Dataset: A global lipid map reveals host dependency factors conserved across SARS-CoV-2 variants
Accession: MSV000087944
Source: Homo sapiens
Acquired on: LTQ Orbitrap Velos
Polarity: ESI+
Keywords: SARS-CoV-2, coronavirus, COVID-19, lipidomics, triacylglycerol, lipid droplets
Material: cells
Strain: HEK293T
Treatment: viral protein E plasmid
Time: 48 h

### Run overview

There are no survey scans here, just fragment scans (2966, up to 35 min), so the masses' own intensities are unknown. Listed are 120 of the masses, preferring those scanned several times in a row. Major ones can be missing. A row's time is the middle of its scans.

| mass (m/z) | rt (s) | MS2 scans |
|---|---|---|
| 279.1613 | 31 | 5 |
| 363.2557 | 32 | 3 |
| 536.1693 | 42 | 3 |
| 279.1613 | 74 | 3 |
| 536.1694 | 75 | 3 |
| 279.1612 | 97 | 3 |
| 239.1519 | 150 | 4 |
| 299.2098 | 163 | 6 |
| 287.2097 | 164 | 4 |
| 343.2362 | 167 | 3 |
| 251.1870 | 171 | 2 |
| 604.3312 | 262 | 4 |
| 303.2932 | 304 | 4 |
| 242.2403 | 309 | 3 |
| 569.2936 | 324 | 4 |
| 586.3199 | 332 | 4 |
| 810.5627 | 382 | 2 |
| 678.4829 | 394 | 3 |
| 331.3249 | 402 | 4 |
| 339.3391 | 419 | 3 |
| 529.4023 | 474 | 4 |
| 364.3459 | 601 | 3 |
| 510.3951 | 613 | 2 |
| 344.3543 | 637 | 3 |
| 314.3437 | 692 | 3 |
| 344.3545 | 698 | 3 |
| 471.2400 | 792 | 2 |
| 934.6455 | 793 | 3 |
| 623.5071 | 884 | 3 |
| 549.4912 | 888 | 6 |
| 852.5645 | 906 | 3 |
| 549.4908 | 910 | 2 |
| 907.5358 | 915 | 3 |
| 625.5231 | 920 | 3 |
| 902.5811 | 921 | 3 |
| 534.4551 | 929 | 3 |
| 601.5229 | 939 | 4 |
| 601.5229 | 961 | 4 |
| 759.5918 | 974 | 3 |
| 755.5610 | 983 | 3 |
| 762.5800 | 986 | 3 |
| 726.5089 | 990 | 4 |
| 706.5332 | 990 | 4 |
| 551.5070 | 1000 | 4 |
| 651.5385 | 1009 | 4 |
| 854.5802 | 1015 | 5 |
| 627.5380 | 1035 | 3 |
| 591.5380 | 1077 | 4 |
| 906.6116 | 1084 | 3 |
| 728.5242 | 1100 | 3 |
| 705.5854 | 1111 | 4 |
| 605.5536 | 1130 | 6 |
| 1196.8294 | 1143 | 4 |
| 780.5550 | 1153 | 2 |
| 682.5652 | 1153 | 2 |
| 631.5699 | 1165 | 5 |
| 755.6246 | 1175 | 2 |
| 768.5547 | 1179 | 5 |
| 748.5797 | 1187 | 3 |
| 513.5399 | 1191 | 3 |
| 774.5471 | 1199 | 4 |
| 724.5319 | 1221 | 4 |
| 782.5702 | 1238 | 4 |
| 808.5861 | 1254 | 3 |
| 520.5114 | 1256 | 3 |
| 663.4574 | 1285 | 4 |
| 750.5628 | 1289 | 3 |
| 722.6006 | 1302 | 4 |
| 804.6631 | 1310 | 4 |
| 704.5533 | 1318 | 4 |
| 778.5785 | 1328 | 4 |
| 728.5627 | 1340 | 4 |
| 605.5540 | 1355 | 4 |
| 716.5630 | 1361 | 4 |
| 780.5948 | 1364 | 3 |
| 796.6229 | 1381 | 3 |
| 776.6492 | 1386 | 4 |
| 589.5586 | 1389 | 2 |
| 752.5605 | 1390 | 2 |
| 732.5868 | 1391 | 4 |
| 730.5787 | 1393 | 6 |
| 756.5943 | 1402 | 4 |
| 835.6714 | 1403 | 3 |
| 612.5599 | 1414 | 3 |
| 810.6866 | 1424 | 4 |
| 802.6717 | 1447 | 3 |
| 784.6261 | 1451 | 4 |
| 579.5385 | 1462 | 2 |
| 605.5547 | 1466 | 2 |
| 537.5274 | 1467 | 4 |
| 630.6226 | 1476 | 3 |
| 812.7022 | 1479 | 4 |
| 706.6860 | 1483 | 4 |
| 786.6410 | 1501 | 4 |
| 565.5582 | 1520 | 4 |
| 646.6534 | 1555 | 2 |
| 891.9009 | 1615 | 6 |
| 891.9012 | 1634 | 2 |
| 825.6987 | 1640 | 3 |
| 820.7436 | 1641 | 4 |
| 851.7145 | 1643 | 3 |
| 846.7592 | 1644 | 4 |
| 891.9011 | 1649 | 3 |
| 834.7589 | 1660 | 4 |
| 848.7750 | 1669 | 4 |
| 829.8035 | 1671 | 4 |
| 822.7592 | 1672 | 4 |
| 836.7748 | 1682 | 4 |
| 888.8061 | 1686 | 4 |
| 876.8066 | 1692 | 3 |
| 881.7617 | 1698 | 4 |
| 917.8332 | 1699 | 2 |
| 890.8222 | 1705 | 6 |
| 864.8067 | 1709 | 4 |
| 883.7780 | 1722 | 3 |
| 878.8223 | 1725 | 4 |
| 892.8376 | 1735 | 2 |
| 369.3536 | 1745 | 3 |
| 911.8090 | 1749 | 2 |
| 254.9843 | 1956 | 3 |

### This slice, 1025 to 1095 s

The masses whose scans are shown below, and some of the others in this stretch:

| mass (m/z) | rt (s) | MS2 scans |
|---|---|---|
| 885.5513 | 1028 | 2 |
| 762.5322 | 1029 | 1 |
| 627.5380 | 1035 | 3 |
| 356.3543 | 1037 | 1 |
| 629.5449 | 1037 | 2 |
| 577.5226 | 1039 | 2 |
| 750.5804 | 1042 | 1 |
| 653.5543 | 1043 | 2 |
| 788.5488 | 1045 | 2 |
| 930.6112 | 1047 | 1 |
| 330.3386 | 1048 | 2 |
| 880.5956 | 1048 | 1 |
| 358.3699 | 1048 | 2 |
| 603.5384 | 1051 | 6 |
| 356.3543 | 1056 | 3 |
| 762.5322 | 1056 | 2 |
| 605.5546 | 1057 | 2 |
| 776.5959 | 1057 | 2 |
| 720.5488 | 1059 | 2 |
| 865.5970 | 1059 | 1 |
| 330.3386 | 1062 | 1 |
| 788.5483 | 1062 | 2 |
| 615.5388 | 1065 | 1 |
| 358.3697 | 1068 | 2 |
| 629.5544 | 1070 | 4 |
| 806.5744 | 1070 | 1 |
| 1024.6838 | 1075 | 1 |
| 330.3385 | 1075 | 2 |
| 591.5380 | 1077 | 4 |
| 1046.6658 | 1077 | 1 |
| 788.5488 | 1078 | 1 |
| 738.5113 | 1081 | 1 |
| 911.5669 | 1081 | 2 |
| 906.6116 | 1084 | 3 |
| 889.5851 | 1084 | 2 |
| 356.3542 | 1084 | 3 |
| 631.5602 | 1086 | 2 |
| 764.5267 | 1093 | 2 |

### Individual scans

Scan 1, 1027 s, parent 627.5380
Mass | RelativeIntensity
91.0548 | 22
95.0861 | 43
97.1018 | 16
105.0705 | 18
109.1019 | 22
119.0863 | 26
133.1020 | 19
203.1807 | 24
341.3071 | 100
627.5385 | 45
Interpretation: Best ion formula, uncertain: C41H71O4+.
Annotated peaks:
91.0548 C7H7+
95.0861 C7H11+
97.1018 C7H13+
105.0705 C8H9+
109.1019 C8H13+
119.0863 C9H11+
133.1020 C10H13+
203.1807 C15H23+
341.3071 C21H41O3+
627.5385 precursor

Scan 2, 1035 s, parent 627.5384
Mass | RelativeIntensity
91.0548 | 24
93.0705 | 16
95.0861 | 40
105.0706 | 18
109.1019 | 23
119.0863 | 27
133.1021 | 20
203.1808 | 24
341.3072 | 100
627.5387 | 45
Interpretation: Best ion formula, uncertain: C41H71O4+.
Annotated peaks:
91.0548 C7H7+
93.0705 C7H9+
95.0861 C7H11+
105.0706 C8H9+
109.1019 C8H13+
119.0863 C9H11+
133.1021 C10H13+
203.1808 C15H23+
341.3072 C21H41O3+
627.5387 precursor

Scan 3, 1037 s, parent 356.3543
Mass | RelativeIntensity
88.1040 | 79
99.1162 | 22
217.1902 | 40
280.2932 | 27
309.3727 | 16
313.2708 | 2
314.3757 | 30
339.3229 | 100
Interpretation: Composition C22H46NO2+; not identified further.

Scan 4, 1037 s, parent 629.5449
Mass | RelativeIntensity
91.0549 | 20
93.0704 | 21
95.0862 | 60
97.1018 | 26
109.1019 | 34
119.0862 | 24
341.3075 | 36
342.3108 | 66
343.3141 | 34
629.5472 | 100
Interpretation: By mass alone: 119.0862 C9H11+, 109.1019 C8H13+, 97.1018 C7H13+, 95.0862 C7H11+, 93.0704 C7H9+, 91.0549 C7H7+. Possible markers: 91.0549 (benzyl or tropylium).

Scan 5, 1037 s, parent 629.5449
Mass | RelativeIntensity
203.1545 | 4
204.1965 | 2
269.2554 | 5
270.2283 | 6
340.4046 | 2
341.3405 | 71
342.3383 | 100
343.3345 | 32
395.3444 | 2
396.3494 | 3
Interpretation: Best ion formula, uncertain: C41H71O4+. The selected precursor is its M+2 isotope peak.

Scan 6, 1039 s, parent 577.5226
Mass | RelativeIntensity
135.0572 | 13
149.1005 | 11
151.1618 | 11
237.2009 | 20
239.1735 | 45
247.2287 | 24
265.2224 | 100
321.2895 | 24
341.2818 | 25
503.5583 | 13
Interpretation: Best ion formula, uncertain: C37H69O4+. This scan alone may not settle the call. Much of the strong signal is not assigned to this ion.

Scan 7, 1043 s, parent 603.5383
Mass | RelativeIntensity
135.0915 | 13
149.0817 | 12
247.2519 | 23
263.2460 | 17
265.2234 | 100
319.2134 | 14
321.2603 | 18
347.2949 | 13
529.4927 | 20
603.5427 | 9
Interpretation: Composition C39H71O4+; not identified further. This scan alone may not settle the call. Much of the strong signal is not assigned to this ion.

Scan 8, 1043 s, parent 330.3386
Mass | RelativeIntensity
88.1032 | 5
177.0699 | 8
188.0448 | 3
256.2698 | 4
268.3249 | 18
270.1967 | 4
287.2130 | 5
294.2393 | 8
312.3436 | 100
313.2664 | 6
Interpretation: Best ion formula, uncertain: C20H44NO2+. Much of the strong signal is not assigned to this ion.

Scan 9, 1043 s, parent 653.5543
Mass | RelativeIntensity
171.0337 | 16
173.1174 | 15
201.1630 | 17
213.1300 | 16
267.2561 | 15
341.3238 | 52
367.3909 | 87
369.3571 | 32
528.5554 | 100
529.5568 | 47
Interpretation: Composition C43H73O4+; not identified further. This scan alone may not settle the call. Much of the strong signal is not assigned to this ion.

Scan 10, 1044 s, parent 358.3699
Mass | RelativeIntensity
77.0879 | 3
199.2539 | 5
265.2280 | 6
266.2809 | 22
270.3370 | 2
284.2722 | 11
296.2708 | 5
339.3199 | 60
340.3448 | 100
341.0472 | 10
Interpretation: Best ion formula, uncertain: C22H48NO2+.

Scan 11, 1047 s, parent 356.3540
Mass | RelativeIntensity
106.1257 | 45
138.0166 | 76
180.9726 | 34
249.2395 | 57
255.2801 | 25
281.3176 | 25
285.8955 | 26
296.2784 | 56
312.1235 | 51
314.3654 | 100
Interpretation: Best ion formula, uncertain: C22H46NO2+. Much of the strong signal is not assigned to this ion.

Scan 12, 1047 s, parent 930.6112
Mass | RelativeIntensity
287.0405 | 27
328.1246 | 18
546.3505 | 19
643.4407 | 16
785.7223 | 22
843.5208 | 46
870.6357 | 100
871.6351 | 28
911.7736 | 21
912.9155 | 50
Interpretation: Best ion formula, uncertain: C49H89NO13P+.

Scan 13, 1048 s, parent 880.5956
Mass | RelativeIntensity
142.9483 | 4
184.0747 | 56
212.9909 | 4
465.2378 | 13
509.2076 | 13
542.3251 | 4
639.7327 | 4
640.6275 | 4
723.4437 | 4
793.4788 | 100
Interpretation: Best ion formula, uncertain: C45H87NO13P+. This scan alone may not settle the call.

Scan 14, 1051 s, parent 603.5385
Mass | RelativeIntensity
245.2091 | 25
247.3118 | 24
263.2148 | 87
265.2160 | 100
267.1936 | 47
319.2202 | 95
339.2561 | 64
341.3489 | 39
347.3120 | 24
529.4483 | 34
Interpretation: Best ion formula, uncertain: C39H71O4+. Much of the strong signal is not assigned to this ion.

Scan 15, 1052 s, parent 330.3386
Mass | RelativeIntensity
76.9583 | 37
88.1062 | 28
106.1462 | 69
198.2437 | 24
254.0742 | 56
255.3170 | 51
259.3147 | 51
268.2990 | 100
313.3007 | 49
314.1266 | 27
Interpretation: Best ion formula, uncertain: C20H44NO2+. Much of the strong signal is not assigned to this ion.

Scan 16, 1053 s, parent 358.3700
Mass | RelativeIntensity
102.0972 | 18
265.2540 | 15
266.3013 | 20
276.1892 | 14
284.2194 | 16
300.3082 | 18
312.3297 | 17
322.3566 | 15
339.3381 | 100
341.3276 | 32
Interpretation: Best ion formula, uncertain: C22H48NO2+.

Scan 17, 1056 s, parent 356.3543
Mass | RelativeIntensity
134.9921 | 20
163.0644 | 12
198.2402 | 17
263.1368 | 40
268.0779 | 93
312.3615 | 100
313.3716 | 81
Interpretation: Composition C22H46NO2+; not identified further.

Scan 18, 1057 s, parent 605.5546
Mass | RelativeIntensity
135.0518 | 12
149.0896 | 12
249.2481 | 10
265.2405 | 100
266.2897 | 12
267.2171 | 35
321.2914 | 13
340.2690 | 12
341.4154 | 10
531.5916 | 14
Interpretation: Composition C39H73O4+; not identified further. This scan alone may not settle the call. Much of the strong signal is not assigned to this ion.

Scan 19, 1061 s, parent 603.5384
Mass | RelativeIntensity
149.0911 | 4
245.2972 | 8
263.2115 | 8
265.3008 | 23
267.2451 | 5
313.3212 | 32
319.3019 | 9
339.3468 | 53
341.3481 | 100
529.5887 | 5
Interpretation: Best ion formula, uncertain: C39H71O4+. This scan alone may not settle the call. Much of the strong signal is not assigned to this ion.

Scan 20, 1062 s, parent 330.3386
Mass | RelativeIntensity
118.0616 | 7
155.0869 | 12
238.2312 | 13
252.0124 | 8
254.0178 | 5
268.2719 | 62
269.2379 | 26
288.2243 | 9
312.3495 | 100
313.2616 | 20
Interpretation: Best ion formula, uncertain: C20H44NO2+. Much of the strong signal is not assigned to this ion.

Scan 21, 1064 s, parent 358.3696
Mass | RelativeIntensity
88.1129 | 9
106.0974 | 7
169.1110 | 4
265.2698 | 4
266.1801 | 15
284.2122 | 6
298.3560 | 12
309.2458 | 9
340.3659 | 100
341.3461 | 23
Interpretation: Best ion formula, uncertain: C22H48NO2+.

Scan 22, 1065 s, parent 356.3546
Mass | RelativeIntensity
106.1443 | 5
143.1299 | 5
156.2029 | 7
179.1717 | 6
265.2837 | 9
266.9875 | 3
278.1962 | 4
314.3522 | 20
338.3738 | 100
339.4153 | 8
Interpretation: Best ion formula, uncertain: C22H46NO2+. Much of the strong signal is not assigned to this ion.

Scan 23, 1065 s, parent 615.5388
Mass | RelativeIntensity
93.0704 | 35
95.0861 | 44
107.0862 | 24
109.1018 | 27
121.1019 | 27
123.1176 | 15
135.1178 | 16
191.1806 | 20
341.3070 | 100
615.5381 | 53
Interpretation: Best ion formula, uncertain: C40H71O4+. Likely class: Glycerolipids.
Annotated peaks:
93.0704 C7H9+
95.0861 C7H11+
107.0862 C8H11+
109.1018 C8H13+
121.1019 C9H13+
123.1176 C9H15+
135.1178 C10H15+
191.1806 C14H23+
341.3070 C21H41O3+
615.5381 precursor

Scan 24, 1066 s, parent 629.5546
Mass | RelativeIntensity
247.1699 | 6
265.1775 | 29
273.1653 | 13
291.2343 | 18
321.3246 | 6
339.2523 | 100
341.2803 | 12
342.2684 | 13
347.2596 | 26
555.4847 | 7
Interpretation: Best ion formula, uncertain: C41H73O4+. This scan alone may not settle the call.

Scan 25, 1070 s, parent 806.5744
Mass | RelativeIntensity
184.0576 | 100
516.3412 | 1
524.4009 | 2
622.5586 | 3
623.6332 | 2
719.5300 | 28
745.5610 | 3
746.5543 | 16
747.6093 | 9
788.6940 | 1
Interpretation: Best ion formula, uncertain: C46H81NO8P+. This scan alone may not settle the call.

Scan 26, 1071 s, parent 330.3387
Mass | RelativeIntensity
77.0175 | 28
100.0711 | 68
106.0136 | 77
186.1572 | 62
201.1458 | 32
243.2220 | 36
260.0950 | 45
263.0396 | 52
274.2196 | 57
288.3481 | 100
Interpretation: Best ion formula, uncertain: C20H44NO2+. Much of the strong signal is not assigned to this ion.

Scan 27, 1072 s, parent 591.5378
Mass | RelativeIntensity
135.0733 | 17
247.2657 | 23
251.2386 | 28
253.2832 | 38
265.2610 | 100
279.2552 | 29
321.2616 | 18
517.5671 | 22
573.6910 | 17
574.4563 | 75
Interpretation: Best ion formula, uncertain: C38H71O4+. Much of the strong signal is not assigned to this ion.

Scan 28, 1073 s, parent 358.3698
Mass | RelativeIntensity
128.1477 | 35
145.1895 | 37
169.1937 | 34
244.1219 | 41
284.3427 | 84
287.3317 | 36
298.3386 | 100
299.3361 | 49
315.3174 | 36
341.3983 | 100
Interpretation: Best ion formula, uncertain: C22H48NO2+.

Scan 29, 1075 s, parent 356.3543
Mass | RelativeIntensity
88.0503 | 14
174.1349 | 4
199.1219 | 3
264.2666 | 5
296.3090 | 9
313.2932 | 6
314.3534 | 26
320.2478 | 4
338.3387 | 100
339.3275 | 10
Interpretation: Composition C22H46NO2+; not identified further.

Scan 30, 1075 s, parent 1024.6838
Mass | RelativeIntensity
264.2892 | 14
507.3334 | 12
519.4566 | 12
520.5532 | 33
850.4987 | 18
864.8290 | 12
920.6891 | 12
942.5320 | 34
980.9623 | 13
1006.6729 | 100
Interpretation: Best ion formula, uncertain: C52H98NO18+. This scan alone may not settle the call.

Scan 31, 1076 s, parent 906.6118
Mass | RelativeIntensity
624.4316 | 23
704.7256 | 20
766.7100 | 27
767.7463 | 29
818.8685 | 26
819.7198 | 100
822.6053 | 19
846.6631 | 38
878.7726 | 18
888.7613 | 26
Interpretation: Best ion formula, uncertain: C47H89NO13P+. This scan alone may not settle the call. Much of the strong signal is not assigned to this ion.

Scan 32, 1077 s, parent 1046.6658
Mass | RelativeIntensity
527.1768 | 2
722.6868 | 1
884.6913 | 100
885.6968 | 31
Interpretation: Best ion formula, uncertain: C52H97NNaO18+. Another ion of the same compound would help confirm this.

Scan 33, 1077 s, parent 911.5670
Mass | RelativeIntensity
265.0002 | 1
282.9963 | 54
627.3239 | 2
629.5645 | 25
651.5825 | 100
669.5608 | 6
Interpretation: Best ion formula, uncertain: C47H85NaO13P+. This scan alone may not settle the call.

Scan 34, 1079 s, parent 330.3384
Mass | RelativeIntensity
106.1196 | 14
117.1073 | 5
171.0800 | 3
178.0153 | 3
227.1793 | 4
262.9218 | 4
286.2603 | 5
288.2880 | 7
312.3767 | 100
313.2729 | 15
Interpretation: Best ion formula, uncertain: C20H44NO2+. Much of the strong signal is not assigned to this ion.

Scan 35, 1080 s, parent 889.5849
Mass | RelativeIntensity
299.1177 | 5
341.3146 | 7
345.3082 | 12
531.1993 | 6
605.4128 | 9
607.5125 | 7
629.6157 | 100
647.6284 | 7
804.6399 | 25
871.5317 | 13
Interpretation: Best ion formula, uncertain: C47H86O13P+. This scan alone may not settle the call.

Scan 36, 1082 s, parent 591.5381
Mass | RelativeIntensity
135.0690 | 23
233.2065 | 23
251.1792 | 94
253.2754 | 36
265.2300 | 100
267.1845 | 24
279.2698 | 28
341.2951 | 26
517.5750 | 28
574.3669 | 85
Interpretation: Best ion formula, uncertain: C38H71O4+. This scan alone may not settle the call. Much of the strong signal is not assigned to this ion.

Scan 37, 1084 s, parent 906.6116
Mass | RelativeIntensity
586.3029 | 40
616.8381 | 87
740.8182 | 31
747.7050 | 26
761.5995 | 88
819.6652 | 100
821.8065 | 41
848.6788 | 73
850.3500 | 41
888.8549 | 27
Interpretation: Best ion formula, uncertain: C47H89NO13P+. Much of the strong signal is not assigned to this ion.

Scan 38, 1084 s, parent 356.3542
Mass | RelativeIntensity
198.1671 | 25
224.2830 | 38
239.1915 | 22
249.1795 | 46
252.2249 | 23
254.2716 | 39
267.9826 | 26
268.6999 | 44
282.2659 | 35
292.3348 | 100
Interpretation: Composition C22H46NO2+; not identified further. Much of the strong signal is not assigned to this ion.

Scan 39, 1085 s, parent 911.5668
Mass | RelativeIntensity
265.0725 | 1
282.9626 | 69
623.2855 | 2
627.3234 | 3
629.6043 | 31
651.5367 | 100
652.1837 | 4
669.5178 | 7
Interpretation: C47H85NaO13P+; most likely C47H85O13P as [M+Na]+. No structure assigned. This scan alone may not settle the call.
Annotated peaks:
282.9626 C8H5NaO8P+

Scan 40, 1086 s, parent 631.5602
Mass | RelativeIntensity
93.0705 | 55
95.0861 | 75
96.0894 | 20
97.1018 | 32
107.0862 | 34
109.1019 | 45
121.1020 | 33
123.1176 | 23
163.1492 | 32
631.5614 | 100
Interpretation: By mass alone: 163.1492 C12H19+, 123.1176 C9H15+, 121.1020 C9H13+, 109.1019 C8H13+, 107.0862 C8H11+, 97.1018 C7H13+, 95.0861 C7H11+, 93.0705 C7H9+.

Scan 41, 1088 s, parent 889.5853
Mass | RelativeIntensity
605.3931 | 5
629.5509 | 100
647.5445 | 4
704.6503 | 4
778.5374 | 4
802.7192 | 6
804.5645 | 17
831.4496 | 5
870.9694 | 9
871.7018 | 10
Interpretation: Appears at about the same time as scan 39, and the two masses fit one molecule, C47H85O13P, as [M+Na]+ there and [M+H]+ here. The ion is then C47H86O13P+.

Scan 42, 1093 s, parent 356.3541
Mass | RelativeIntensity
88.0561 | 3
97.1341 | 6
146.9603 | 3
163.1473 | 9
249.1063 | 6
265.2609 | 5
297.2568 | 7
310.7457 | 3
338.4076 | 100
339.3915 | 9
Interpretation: Best ion formula, uncertain: C22H46NO2+. Much of the strong signal is not assigned to this ion.

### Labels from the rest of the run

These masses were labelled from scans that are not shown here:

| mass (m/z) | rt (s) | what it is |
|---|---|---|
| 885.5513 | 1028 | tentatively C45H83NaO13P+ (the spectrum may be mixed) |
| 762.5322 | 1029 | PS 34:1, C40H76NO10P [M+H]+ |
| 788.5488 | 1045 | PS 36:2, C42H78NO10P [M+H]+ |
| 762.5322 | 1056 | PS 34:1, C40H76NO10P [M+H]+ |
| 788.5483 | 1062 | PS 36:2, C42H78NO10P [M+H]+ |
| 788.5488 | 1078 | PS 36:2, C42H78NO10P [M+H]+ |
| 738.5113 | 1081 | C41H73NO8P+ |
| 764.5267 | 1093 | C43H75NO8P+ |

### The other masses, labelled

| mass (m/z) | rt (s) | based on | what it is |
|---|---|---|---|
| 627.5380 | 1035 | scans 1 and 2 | tentatively C41H71O4+ |
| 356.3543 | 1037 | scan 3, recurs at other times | probably C22H46NO2+ (perhaps background, or a peak's tail) |
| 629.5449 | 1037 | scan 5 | perhaps an isotope peak of C41H71O4+ |
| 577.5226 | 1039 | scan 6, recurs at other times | tentatively C37H69O4+ (the spectrum may be mixed) (perhaps background, or a peak's tail) |
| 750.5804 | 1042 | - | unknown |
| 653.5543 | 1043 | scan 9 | probably C43H73O4+ (the spectrum may be mixed) |
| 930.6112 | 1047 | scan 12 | tentatively C49H89NO13P+ |
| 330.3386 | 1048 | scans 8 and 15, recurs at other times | tentatively C20H44NO2+ (the spectrum may be mixed) (perhaps background, or a peak's tail) |
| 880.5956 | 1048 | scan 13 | tentatively C45H87NO13P+ |
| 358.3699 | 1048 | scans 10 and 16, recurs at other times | tentatively C22H48NO2+ (perhaps background, or a peak's tail) |
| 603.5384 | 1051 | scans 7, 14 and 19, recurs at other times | probably C39H71O4+ (the spectrum may be mixed) (perhaps background, or a peak's tail) |
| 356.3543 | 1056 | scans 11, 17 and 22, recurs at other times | tentatively C22H46NO2+ (the spectrum may be mixed) (perhaps background, or a peak's tail) |
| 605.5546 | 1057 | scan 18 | probably C39H73O4+ (the spectrum may be mixed) |
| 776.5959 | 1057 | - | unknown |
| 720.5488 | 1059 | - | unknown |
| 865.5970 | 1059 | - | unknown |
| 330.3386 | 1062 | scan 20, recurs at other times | tentatively C20H44NO2+ (the spectrum may be mixed) (perhaps background, or a peak's tail) |
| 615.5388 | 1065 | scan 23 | tentatively C40H71O4+ |
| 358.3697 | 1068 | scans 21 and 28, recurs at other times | tentatively C22H48NO2+ (perhaps background, or a peak's tail) |
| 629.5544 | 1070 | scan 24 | tentatively C41H73O4+ |
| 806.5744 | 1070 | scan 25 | tentatively C46H81NO8P+ |
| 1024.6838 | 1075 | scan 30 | tentatively C52H98NO18+ |
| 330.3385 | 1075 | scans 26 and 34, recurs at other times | tentatively C20H44NO2+ (the spectrum may be mixed) (perhaps background, or a peak's tail) |
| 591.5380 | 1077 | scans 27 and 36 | tentatively C38H71O4+ (the spectrum may be mixed) |
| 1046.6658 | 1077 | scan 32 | tentatively C52H97NNaO18+ |
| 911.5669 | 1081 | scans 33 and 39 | probably C47H85O13P [M+Na]+ |
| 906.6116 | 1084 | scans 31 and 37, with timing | probably [M+NH4]+ of the molecule that gives 911.5669 (C47H85O13P) |
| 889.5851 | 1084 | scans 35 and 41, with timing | probably [M+H]+ of the molecule that gives 911.5669 (C47H85O13P) |
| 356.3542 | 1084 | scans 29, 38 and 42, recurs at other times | probably C22H46NO2+ (perhaps background, or a peak's tail) |
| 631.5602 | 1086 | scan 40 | unknown |

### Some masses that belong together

- At 1081 s, 3 masses probably come from one molecule, C47H85O13P: 911.5669 [M+Na]+, 889.5851 [M+H]+ and 906.6116 [M+NH4]+.